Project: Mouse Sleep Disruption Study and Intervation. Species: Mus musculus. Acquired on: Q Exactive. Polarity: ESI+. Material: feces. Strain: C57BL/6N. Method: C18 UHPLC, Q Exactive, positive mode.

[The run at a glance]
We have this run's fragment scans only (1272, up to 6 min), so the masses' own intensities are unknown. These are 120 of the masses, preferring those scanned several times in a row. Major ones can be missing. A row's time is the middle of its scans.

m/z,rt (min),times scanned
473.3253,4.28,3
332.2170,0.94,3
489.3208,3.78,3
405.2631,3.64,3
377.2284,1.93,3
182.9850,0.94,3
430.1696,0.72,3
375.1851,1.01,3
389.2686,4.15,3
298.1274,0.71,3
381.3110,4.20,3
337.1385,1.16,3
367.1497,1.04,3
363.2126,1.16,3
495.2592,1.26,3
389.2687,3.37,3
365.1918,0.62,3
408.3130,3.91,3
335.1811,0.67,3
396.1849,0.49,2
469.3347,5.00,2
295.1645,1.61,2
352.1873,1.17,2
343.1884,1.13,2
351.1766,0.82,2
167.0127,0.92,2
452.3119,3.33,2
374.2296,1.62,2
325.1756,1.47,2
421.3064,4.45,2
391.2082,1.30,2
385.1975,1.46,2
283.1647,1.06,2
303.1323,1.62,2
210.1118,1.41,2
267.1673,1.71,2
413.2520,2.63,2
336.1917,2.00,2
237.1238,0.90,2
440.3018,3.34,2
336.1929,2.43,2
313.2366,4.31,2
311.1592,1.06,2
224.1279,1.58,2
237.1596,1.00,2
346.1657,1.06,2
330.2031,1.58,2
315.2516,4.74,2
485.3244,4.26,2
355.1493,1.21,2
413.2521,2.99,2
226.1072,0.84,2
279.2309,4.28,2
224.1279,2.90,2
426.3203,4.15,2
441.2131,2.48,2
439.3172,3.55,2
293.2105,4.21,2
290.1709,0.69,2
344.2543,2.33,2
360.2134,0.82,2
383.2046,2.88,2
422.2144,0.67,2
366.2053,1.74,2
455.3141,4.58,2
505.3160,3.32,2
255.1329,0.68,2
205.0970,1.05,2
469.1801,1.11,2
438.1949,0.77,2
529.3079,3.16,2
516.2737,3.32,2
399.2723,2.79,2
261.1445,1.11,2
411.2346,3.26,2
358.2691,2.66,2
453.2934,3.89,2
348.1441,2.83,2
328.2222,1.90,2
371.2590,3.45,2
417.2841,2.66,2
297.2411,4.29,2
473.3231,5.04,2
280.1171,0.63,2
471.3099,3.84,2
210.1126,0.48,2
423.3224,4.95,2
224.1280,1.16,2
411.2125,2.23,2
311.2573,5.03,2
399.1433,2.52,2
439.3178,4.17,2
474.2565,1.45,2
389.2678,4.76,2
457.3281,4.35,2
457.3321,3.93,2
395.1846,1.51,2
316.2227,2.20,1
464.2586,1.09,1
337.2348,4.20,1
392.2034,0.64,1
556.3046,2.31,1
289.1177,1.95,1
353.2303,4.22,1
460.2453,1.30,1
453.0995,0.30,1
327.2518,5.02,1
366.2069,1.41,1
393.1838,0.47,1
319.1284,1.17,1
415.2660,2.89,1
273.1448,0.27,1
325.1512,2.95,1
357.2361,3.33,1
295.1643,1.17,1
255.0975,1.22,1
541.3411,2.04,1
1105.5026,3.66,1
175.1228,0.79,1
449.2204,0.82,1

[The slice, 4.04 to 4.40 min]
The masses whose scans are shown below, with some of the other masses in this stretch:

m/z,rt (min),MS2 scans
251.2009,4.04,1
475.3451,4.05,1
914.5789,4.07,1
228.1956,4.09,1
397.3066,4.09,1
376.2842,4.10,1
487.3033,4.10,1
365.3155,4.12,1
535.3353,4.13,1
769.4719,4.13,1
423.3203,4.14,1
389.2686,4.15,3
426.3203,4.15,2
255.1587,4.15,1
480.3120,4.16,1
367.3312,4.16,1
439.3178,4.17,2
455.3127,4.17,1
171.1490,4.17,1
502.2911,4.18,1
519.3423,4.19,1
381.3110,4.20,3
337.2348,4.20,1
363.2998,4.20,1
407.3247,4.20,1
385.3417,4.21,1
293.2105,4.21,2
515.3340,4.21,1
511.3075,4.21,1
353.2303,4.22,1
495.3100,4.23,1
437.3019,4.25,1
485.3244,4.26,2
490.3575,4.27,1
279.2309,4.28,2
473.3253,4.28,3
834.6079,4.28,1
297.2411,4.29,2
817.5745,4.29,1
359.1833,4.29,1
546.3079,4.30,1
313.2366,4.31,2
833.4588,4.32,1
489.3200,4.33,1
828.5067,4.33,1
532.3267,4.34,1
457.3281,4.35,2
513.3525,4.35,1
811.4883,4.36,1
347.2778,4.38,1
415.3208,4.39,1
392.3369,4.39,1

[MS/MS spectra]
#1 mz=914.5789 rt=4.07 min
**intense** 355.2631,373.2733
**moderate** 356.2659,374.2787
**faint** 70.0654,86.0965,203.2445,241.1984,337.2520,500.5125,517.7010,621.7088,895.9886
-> Fragments with one fitting formula: 86.0965 C5H12N+, 70.0654 C4H8N+.

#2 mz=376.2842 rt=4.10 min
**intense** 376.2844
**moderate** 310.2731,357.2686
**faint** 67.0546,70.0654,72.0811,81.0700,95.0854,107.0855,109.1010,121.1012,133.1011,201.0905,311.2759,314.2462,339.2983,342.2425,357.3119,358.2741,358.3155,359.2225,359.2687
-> Ion formula probably C23H38NO3+.
Peaks:
- 67.0546 C5H7+
- 70.0654 C4H8N+
- 72.0811 C4H10N+
- 81.0700 C6H9+
- 95.0854 C7H11+
- 107.0855 C8H11+
- 109.1010 C8H13+
- 121.1012 C9H13+
- 133.1011 C10H13+
- 201.0905 C13H13O2+
- 310.2731 C19H36NO2+
- 314.2462 C21H32NO+
- 342.2425 C22H32NO2+
- 357.2686 C23H35NO2+•
- 376.2844 C23H38NO3+ (precursor)

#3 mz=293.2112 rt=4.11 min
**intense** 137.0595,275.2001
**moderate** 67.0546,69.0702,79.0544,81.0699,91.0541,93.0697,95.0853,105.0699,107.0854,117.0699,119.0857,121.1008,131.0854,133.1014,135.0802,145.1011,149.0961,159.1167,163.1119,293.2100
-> Ion formula C18H29O3+; adduct and structure open. A better scan would help confirm this.
Candidates, with the chance of each:
- FA 18:4+1O, CCC=CCC1C(=O)C=CC1CCCCCCCC(=O)O as [M+H]+, p=0.09
- 8-(3-hydroxy-5-oxo-2-pent-2-enylcyclopentyl)octanoic acid, CCC=CCC1C(O)CC(=O)C1CCCCCCCC(=O)O as [M+H-H2O]+, p=0.03
- other, p=0.88
Peaks:
- 67.0546 C5H7+
- 69.0702 C5H9+
- 79.0544 C6H7+
- 81.0699 C6H9+
- 91.0541 C7H7+
- 93.0697 C7H9+
- 95.0853 C7H11+
- 105.0699 C8H9+
- 107.0854 C8H11+
- 117.0699 C9H9+
- 119.0857 C9H11+
- 121.1008 C9H13+
- 131.0854 C10H11+
- 133.1014 C10H13+
- 135.0802 C9H11O+
- 137.0595 C8H9O2+
- 145.1011 C11H13+
- 149.0961 C10H13O+
- 159.1167 C12H15+
- 163.1119 C11H15O+
- 275.2001 C18H27O2+
- 293.2100 C18H29O3+ (precursor)

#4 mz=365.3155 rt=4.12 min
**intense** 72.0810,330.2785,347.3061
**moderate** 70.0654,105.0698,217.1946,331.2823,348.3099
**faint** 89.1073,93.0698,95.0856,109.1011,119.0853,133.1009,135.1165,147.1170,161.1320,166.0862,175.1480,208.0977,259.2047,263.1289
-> Tentatively the lipid FA 18:3;O amide of putrescine (C22H40N2O2, [M+H]+).
Peaks:
- 70.0654 C4H8N+
- 72.0810 C4H10N+
- 89.1073 C4H13N2+
- 93.0698 C7H9+
- 95.0856 C7H11+
- 105.0698 C8H9+
- 109.1011 C8H13+
- 119.0853 C9H11+
- 133.1009 C10H13+
- 135.1165 C10H15+
- 147.1170 C11H15+
- 161.1320 C12H17+
- 166.0862 C9H12NO2+
- 175.1480 C13H19+
- 217.1946 C16H25+
- 330.2785 C22H36NO+
- 347.3061 C22H39N2O+

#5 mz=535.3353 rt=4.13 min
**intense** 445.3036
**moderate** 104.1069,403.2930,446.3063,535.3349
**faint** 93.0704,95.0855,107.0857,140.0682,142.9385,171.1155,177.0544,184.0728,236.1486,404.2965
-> Mass differences fit C5H8O4 to 403.2930. Fragments with one fitting formula: 104.1069 C5H14NO+, 95.0855 C7H11+. Commonly read as 104.1069 (choline), though other structures fit.

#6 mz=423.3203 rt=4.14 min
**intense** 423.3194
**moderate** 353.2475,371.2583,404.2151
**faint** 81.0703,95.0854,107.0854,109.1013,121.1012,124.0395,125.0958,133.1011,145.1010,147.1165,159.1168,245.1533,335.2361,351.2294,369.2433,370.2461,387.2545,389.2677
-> Ion formula C24H43N2O4+; adduct and structure open. A better scan would help confirm this.

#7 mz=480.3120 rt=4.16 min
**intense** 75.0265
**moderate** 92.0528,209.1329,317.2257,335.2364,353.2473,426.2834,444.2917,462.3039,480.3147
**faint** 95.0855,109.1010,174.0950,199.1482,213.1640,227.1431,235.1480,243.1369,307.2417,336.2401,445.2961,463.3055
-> Tentatively CSCCNC(=O)CCC(C)C1CCC2C3C(=O)CC4CC(O)CCC4(C)C3CC(O)C12C or a related isomer (C27H45NO4S, [M+H]+). Class: Steroids and steroid derivatives.
Candidates for C27H45NO4S [M+H]+, with the chance of each:
- CSCCNC(=O)CCC(C)C1CCC2C3C(=O)CC4CC(O)CCC4(C)C3CC(O)C12C, p=0.32
- other, p=0.68
Peaks:
- 75.0265 C3H7S+
- 92.0528 C3H10NS+
- 95.0855 C7H11+
- 109.1010 C8H13+
- 174.0950 C8H16NOS+
- 199.1482 C15H19+
- 209.1329 C16H17+
- 213.1640 C16H21+
- 227.1431 C16H19O+
- 235.1480 C18H19+
- 243.1369 C16H19O2+
- 317.2257 C24H29+
- 335.2364 C24H31O+
- 353.2473 C24H33O2+
- 426.2834 C27H40NOS+
- 444.2917 C27H42NO2S+
- 462.3039 C27H44NO3S+
- 480.3147 C27H46NO4S+ (precursor)

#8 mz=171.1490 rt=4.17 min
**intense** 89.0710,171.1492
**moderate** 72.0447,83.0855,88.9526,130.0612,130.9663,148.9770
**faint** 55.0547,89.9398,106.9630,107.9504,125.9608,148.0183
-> Ion C9H19N2O+, likely [M+H]+ of C9H18N2O; structure open.
Candidates for C9H18N2O [M+H]+, with the chance of each:
- 3-Cyclohexyl-1,1-dimethylurea, CN(C)C(=O)NC1CCCCC1, p=0.32
- 1-Cyclohexyl-3-ethylurea, CCNC(=O)NC1CCCCC1, p=0.04
- other, p=0.64
Peaks:
- 55.0547 C4H7+
- 72.0447 C3H6NO+
- 83.0855 C6H11+
- 89.0710 C3H9N2O+
- 171.1492 C9H19N2O+ (precursor)

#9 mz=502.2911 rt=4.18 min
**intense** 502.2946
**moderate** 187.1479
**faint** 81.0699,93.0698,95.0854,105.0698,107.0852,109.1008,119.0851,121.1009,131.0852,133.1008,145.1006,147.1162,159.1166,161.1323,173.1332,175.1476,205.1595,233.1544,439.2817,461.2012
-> Appears at about the same time as scan 7, and the two masses fit one molecule, C27H45NO4S, as [M+H]+ there and [M+Na]+ here. That would make the ion C27H45NNaO4S+.
Peaks:
- 81.0699 C6H9+
- 93.0698 C7H9+
- 95.0854 C7H11+
- 105.0698 C8H9+
- 107.0852 C8H11+
- 109.1008 C8H13+
- 119.0851 C9H11+
- 121.1009 C9H13+
- 131.0852 C10H11+
- 133.1008 C10H13+
- 145.1006 C11H13+
- 147.1162 C11H15+
- 159.1166 C12H15+
- 161.1323 C12H17+
- 173.1332 C13H17+
- 175.1476 C13H19+
- 187.1479 C14H19+
- 205.1595 C14H21O+
- 233.1544 C15H21O2+
- 502.2946 C27H45NNaO4S+ (precursor)

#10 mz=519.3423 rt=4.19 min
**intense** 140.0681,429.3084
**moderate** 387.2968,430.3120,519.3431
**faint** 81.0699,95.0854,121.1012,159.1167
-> Fragments with one fitting formula: 95.0854 C7H11+, 81.0699 C6H9+.

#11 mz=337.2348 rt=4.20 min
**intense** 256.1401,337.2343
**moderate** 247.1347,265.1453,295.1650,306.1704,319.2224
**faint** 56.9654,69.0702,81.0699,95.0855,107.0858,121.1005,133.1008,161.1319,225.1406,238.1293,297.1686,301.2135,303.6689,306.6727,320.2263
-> Ion formula C18H34NaO4+; adduct and structure open.

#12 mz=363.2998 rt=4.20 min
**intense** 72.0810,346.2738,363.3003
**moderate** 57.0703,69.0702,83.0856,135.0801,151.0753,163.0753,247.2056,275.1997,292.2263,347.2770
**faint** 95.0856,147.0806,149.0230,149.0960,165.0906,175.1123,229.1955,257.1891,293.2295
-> Ion C22H39N2O2+, likely [M+H]+ of C22H38N2O2; structure open.
Peaks:
- 57.0703 C4H9+
- 69.0702 C5H9+
- 72.0810 C4H10N+
- 83.0856 C6H11+
- 95.0856 C7H11+
- 135.0801 C9H11O+
- 147.0806 C10H11O+
- 149.0960 C10H13O+
- 151.0753 C9H11O2+
- 163.0753 C10H11O2+
- 165.0906 C10H13O2+
- 175.1123 C12H15O+
- 229.1955 C17H25+
- 247.2056 C17H27O+
- 275.1997 C18H27O2+
- 292.2263 C18H30NO2+
- 346.2738 C22H36NO2+
- 363.3003 C22H39N2O2+ (precursor)

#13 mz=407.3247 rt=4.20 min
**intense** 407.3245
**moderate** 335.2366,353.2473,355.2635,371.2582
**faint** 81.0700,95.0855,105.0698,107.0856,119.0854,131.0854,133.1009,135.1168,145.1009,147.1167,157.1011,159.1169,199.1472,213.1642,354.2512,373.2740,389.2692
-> Fragments with one fitting formula: 159.1169 C12H15+, 157.1011 C12H13+, 147.1167 C11H15+, 145.1009 C11H13+, 135.1168 C10H15+, 133.1009 C10H13+, 131.0854 C10H11+, 119.0854 C9H11+, 107.0856 C8H11+, 105.0698 C8H9+, 95.0855 C7H11+, 81.0700 C6H9+.

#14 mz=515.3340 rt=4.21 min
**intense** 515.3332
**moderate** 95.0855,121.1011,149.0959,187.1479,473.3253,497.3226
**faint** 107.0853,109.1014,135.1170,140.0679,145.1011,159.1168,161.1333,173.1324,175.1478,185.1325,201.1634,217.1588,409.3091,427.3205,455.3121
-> Ion formula probably C31H47O6+. A better scan would help confirm this.
Peaks:
- 95.0855 C7H11+
- 107.0853 C8H11+
- 109.1014 C8H13+
- 121.1011 C9H13+
- 135.1170 C10H15+
- 145.1011 C11H13+
- 149.0959 C10H13O+
- 159.1168 C12H15+
- 161.1333 C12H17+
- 173.1324 C13H17+
- 175.1478 C13H19+
- 185.1325 C14H17+
- 187.1479 C14H19+
- 201.1634 C15H21+
- 217.1588 C15H21O+
- 409.3091 C28H41O2+
- 427.3205 C28H43O3+
- 455.3121 C29H43O4+
- 473.3253 C29H45O5+
- 497.3226 C31H45O5+
- 515.3332 C31H47O6+ (precursor)

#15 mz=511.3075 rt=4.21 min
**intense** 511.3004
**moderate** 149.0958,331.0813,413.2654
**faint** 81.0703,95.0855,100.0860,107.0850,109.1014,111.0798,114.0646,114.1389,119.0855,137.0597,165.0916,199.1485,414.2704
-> Fragments with one fitting formula: 119.0855 C9H11+, 109.1014 C8H13+, 107.0850 C8H11+, 100.0860 C4H10N3+, 95.0855 C7H11+, 81.0703 C6H9+.

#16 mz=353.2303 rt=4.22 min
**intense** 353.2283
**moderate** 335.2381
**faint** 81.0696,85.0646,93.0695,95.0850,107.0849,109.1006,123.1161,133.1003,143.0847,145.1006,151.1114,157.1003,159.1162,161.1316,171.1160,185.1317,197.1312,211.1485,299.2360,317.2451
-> Fragments with one fitting formula: 159.1162 C12H15+, 145.1006 C11H13+, 109.1006 C8H13+, 107.0849 C8H11+, 95.0850 C7H11+, 93.0695 C7H9+, 81.0696 C6H9+.

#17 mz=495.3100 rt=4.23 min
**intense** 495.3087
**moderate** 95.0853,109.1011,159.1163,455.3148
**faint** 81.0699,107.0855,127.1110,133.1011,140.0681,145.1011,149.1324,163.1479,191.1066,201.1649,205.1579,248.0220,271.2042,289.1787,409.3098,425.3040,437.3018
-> Ion formula probably C29H44NaO5+.
Peaks:
- 81.0699 C6H9+
- 95.0853 C7H11+
- 107.0855 C8H11+
- 109.1011 C8H13+
- 127.1110 C8H15O+
- 133.1011 C10H13+
- 145.1011 C11H13+
- 149.1324 C11H17+
- 159.1163 C12H15+
- 163.1479 C12H19+
- 191.1066 C12H15O2+
- 201.1649 C15H21+
- 205.1579 C14H21O+
- 495.3087 C29H44NaO5+ (precursor)

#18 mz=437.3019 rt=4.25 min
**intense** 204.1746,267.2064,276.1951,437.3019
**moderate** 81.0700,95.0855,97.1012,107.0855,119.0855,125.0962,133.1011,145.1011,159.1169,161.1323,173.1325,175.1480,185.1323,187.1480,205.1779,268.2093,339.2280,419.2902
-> Ion formula probably C24H41N2O5+.
Peaks:
- 81.0700 C6H9+
- 95.0855 C7H11+
- 97.1012 C7H13+
- 107.0855 C8H11+
- 119.0855 C9H11+
- 125.0962 C8H13O+
- 133.1011 C10H13+
- 145.1011 C11H13+
- 159.1169 C12H15+
- 161.1323 C12H17+
- 173.1325 C13H17+
- 175.1480 C13H19+
- 185.1323 C14H17+
- 187.1480 C14H19+
- 204.1746 C14H22N+
- 267.2064 C15H27N2O2+
- 276.1951 C17H26NO2+
- 339.2280 C18H31N2O4+
- 419.2902 C24H39N2O4+
- 437.3019 C24H41N2O5+ (precursor)

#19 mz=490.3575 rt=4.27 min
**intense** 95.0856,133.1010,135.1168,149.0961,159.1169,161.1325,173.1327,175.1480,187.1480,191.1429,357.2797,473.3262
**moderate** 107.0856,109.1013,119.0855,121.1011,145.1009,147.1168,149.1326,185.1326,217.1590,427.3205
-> Candidate ion formulas, none certain: C26H52NO5S+, score 0.15. Fragments with one fitting formula: 173.1327 C13H17+, 161.1325 C12H17+, 159.1169 C12H15+, 149.1326 C11H17+, 147.1168 C11H15+, 145.1009 C11H13+, 135.1168 C10H15+, 133.1010 C10H13+, 121.1011 C9H13+, 119.0855 C9H11+, 109.1013 C8H13+, 107.0856 C8H11+, 95.0856 C7H11+.

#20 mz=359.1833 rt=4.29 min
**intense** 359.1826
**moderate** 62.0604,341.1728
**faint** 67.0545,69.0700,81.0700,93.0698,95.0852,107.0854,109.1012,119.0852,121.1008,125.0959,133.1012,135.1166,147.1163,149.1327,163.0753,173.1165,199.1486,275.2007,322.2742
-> Ion C19H28NaO5+, likely [M+Na]+ of C19H28O5; structure open.
Peaks:
- 67.0545 C5H7+
- 69.0700 C5H9+
- 81.0700 C6H9+
- 93.0698 C7H9+
- 95.0852 C7H11+
- 107.0854 C8H11+
- 109.1012 C8H13+
- 119.0852 C9H11+
- 121.1008 C9H13+
- 125.0959 C8H13O+
- 133.1012 C10H13+
- 135.1166 C10H15+
- 147.1163 C11H15+
- 149.1327 C11H17+
- 163.0753 C10H11O2+
- 173.1165 C9H17O3+
- 199.1486 C15H19+
- 275.2007 C18H27O2+
- 341.1728 C19H26NaO4+
- 359.1826 C19H28NaO5+ (precursor)

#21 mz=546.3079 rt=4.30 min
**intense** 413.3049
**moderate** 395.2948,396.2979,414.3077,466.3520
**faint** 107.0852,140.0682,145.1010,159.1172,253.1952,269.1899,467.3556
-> Ion formula probably C27H48NO8S+. A better scan would help confirm this.
Peaks:
- 107.0852 C8H11+
- 145.1010 C11H13+
- 159.1172 C12H15+
- 253.1952 C19H25+
- 269.1899 C19H25O+
- 395.2948 C24H43O2S+
- 413.3049 C24H45O3S+
- 466.3520 C27H48NO5+

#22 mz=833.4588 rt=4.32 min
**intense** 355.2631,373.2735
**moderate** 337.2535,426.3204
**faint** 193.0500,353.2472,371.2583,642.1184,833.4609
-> Ion C43H70NaO14+, likely [M+Na]+ of C43H70O14; structure open. This ion alone may not settle the call.
Peaks:
- 193.0500 C10H9O4+
- 337.2535 C24H33O+
- 371.2583 C24H35O3+
- 833.4609 C43H70NaO14+ (precursor)

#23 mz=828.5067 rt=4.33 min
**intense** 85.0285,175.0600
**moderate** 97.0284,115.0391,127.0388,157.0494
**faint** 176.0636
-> Elutes with scan 22, and the two masses fit one molecule, C43H70O14, as [M+Na]+ there and [M+NH4]+ here. The ion is then C43H74NO14+.
Peaks:
- 85.0285 C4H5O2+
- 97.0284 C5H5O2+
- 115.0391 C5H7O3+
- 127.0388 C6H7O3+
- 157.0494 C7H9O4+
- 175.0600 C7H11O5+

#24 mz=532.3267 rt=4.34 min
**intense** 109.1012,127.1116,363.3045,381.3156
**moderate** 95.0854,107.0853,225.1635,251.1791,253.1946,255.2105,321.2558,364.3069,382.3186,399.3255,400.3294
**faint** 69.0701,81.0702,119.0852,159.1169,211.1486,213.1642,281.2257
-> Ion formula probably C27H50NO7S+.
Peaks:
- 69.0701 C5H9+
- 81.0702 C6H9+
- 95.0854 C7H11+
- 107.0853 C8H11+
- 109.1012 C8H13+
- 119.0852 C9H11+
- 127.1116 C8H15O+
- 159.1169 C12H15+
- 211.1486 C16H19+
- 213.1642 C16H21+
- 225.1635 C17H21+
- 251.1791 C19H23+
- 253.1946 C19H25+
- 255.2105 C19H27+
- 281.2257 C21H29+
- 321.2558 C24H33+
- 381.3156 C24H45OS+

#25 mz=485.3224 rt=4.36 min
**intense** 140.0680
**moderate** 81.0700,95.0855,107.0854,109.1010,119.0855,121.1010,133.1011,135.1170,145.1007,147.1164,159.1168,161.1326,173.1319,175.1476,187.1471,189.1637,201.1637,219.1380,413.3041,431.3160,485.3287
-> Ion formula C30H45O5+; adduct and structure open.
Peaks:
- 81.0700 C6H9+
- 95.0855 C7H11+
- 107.0854 C8H11+
- 109.1010 C8H13+
- 119.0855 C9H11+
- 121.1010 C9H13+
- 133.1011 C10H13+
- 135.1170 C10H15+
- 145.1007 C11H13+
- 147.1164 C11H15+
- 159.1168 C12H15+
- 161.1326 C12H17+
- 173.1319 C13H17+
- 175.1476 C13H19+
- 187.1471 C14H19+
- 189.1637 C14H21+
- 201.1637 C15H21+
- 219.1380 C14H19O2+
- 413.3041 C27H41O3+
- 431.3160 C27H43O4+
- 485.3287 C30H45O5+ (precursor)

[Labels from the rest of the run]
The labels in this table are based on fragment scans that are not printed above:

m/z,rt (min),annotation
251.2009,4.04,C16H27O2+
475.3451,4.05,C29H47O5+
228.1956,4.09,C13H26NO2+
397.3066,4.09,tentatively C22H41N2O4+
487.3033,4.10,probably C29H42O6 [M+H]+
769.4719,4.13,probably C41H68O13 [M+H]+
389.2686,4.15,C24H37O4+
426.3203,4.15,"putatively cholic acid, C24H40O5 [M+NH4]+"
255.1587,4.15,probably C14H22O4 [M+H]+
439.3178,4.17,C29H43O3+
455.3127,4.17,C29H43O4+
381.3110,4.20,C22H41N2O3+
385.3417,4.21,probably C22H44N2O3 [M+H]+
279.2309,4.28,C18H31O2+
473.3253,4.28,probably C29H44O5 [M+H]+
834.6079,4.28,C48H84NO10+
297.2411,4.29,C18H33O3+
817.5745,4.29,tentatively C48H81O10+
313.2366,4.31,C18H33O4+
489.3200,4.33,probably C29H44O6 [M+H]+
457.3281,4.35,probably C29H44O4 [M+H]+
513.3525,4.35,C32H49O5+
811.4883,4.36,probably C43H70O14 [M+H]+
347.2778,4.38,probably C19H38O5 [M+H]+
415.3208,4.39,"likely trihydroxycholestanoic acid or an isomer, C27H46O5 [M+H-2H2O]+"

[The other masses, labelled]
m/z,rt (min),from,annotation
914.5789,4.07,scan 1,not assigned
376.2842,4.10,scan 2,tentatively C23H38NO3+
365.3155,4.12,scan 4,"tentatively FA 18:3;O amide of putrescine, C22H40N2O2 [M+H]+"
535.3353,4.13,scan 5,not assigned
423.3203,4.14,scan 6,probably C24H43N2O4+
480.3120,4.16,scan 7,"tentatively CSCCNC(=O)CCC(C)C1CCC2C3C(=O)CC4CC(O)CCC4(C)C3CC(O)C12C or an isomer, C27H45NO4S [M+H]+"
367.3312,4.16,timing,probably [M+H-H2O]+ of the molecule that gives 385.3417 (C22H44N2O3)
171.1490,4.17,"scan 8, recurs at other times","probably C9H18N2O [M+H]+ (perhaps background, or a peak's tail)"
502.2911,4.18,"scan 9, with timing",probably [M+Na]+ of the molecule that gives 480.3120 (C27H45NO4S)
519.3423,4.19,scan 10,not assigned
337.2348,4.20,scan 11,probably C18H34NaO4+
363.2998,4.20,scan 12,probably C22H38N2O2 [M+H]+
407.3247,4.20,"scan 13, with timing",probably [M+Na]+ of the molecule that gives 385.3417 (C22H44N2O3)
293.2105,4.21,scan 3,probably C18H29O3+
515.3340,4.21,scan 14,tentatively C31H47O6+
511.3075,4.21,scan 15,not assigned
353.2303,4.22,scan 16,not assigned
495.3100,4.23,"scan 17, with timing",probably [M+Na]+ of the molecule that gives 473.3253 (C29H44O5)
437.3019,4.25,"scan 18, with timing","tentatively C24H41N2O5+, though it may just be [M+H-2H2O]+ of the molecule that gives 473.3253 (C29H44O5)"
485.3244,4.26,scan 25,C30H45O5+
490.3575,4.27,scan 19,not assigned
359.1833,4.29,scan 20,probably C19H28O5 [M+Na]+
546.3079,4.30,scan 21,tentatively C27H48NO8S+
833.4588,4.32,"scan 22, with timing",probably [M+Na]+ of the molecule that gives 828.5067 (C43H70O14)
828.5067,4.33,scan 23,probably C43H70O14 [M+NH4]+
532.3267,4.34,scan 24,tentatively C27H50NO7S+
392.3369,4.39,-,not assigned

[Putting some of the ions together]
- At 4.16 min, 2 masses probably come from one molecule, tentatively CSCCNC(=O)CCC(C)C1CCC2C3C(=O)CC4CC(O)CCC4(C)C3CC(O)C12C or an isomer (C27H45NO4S): 480.3120 [M+H]+ and 502.2911 [M+Na]+.
- At 4.21 min, 3 masses probably come from one molecule, C22H44N2O3: 385.3417 [M+H]+, 407.3247 [M+Na]+ and 367.3312 [M+H-H2O]+.
- At 4.28 min, 2 masses probably come from one molecule, C29H44O5: 473.3253 [M+H]+ and 495.3100 [M+Na]+.
- At 4.33 min, 2 masses probably come from one molecule, C43H70O14: 828.5067 [M+NH4]+ and 833.4588 [M+Na]+.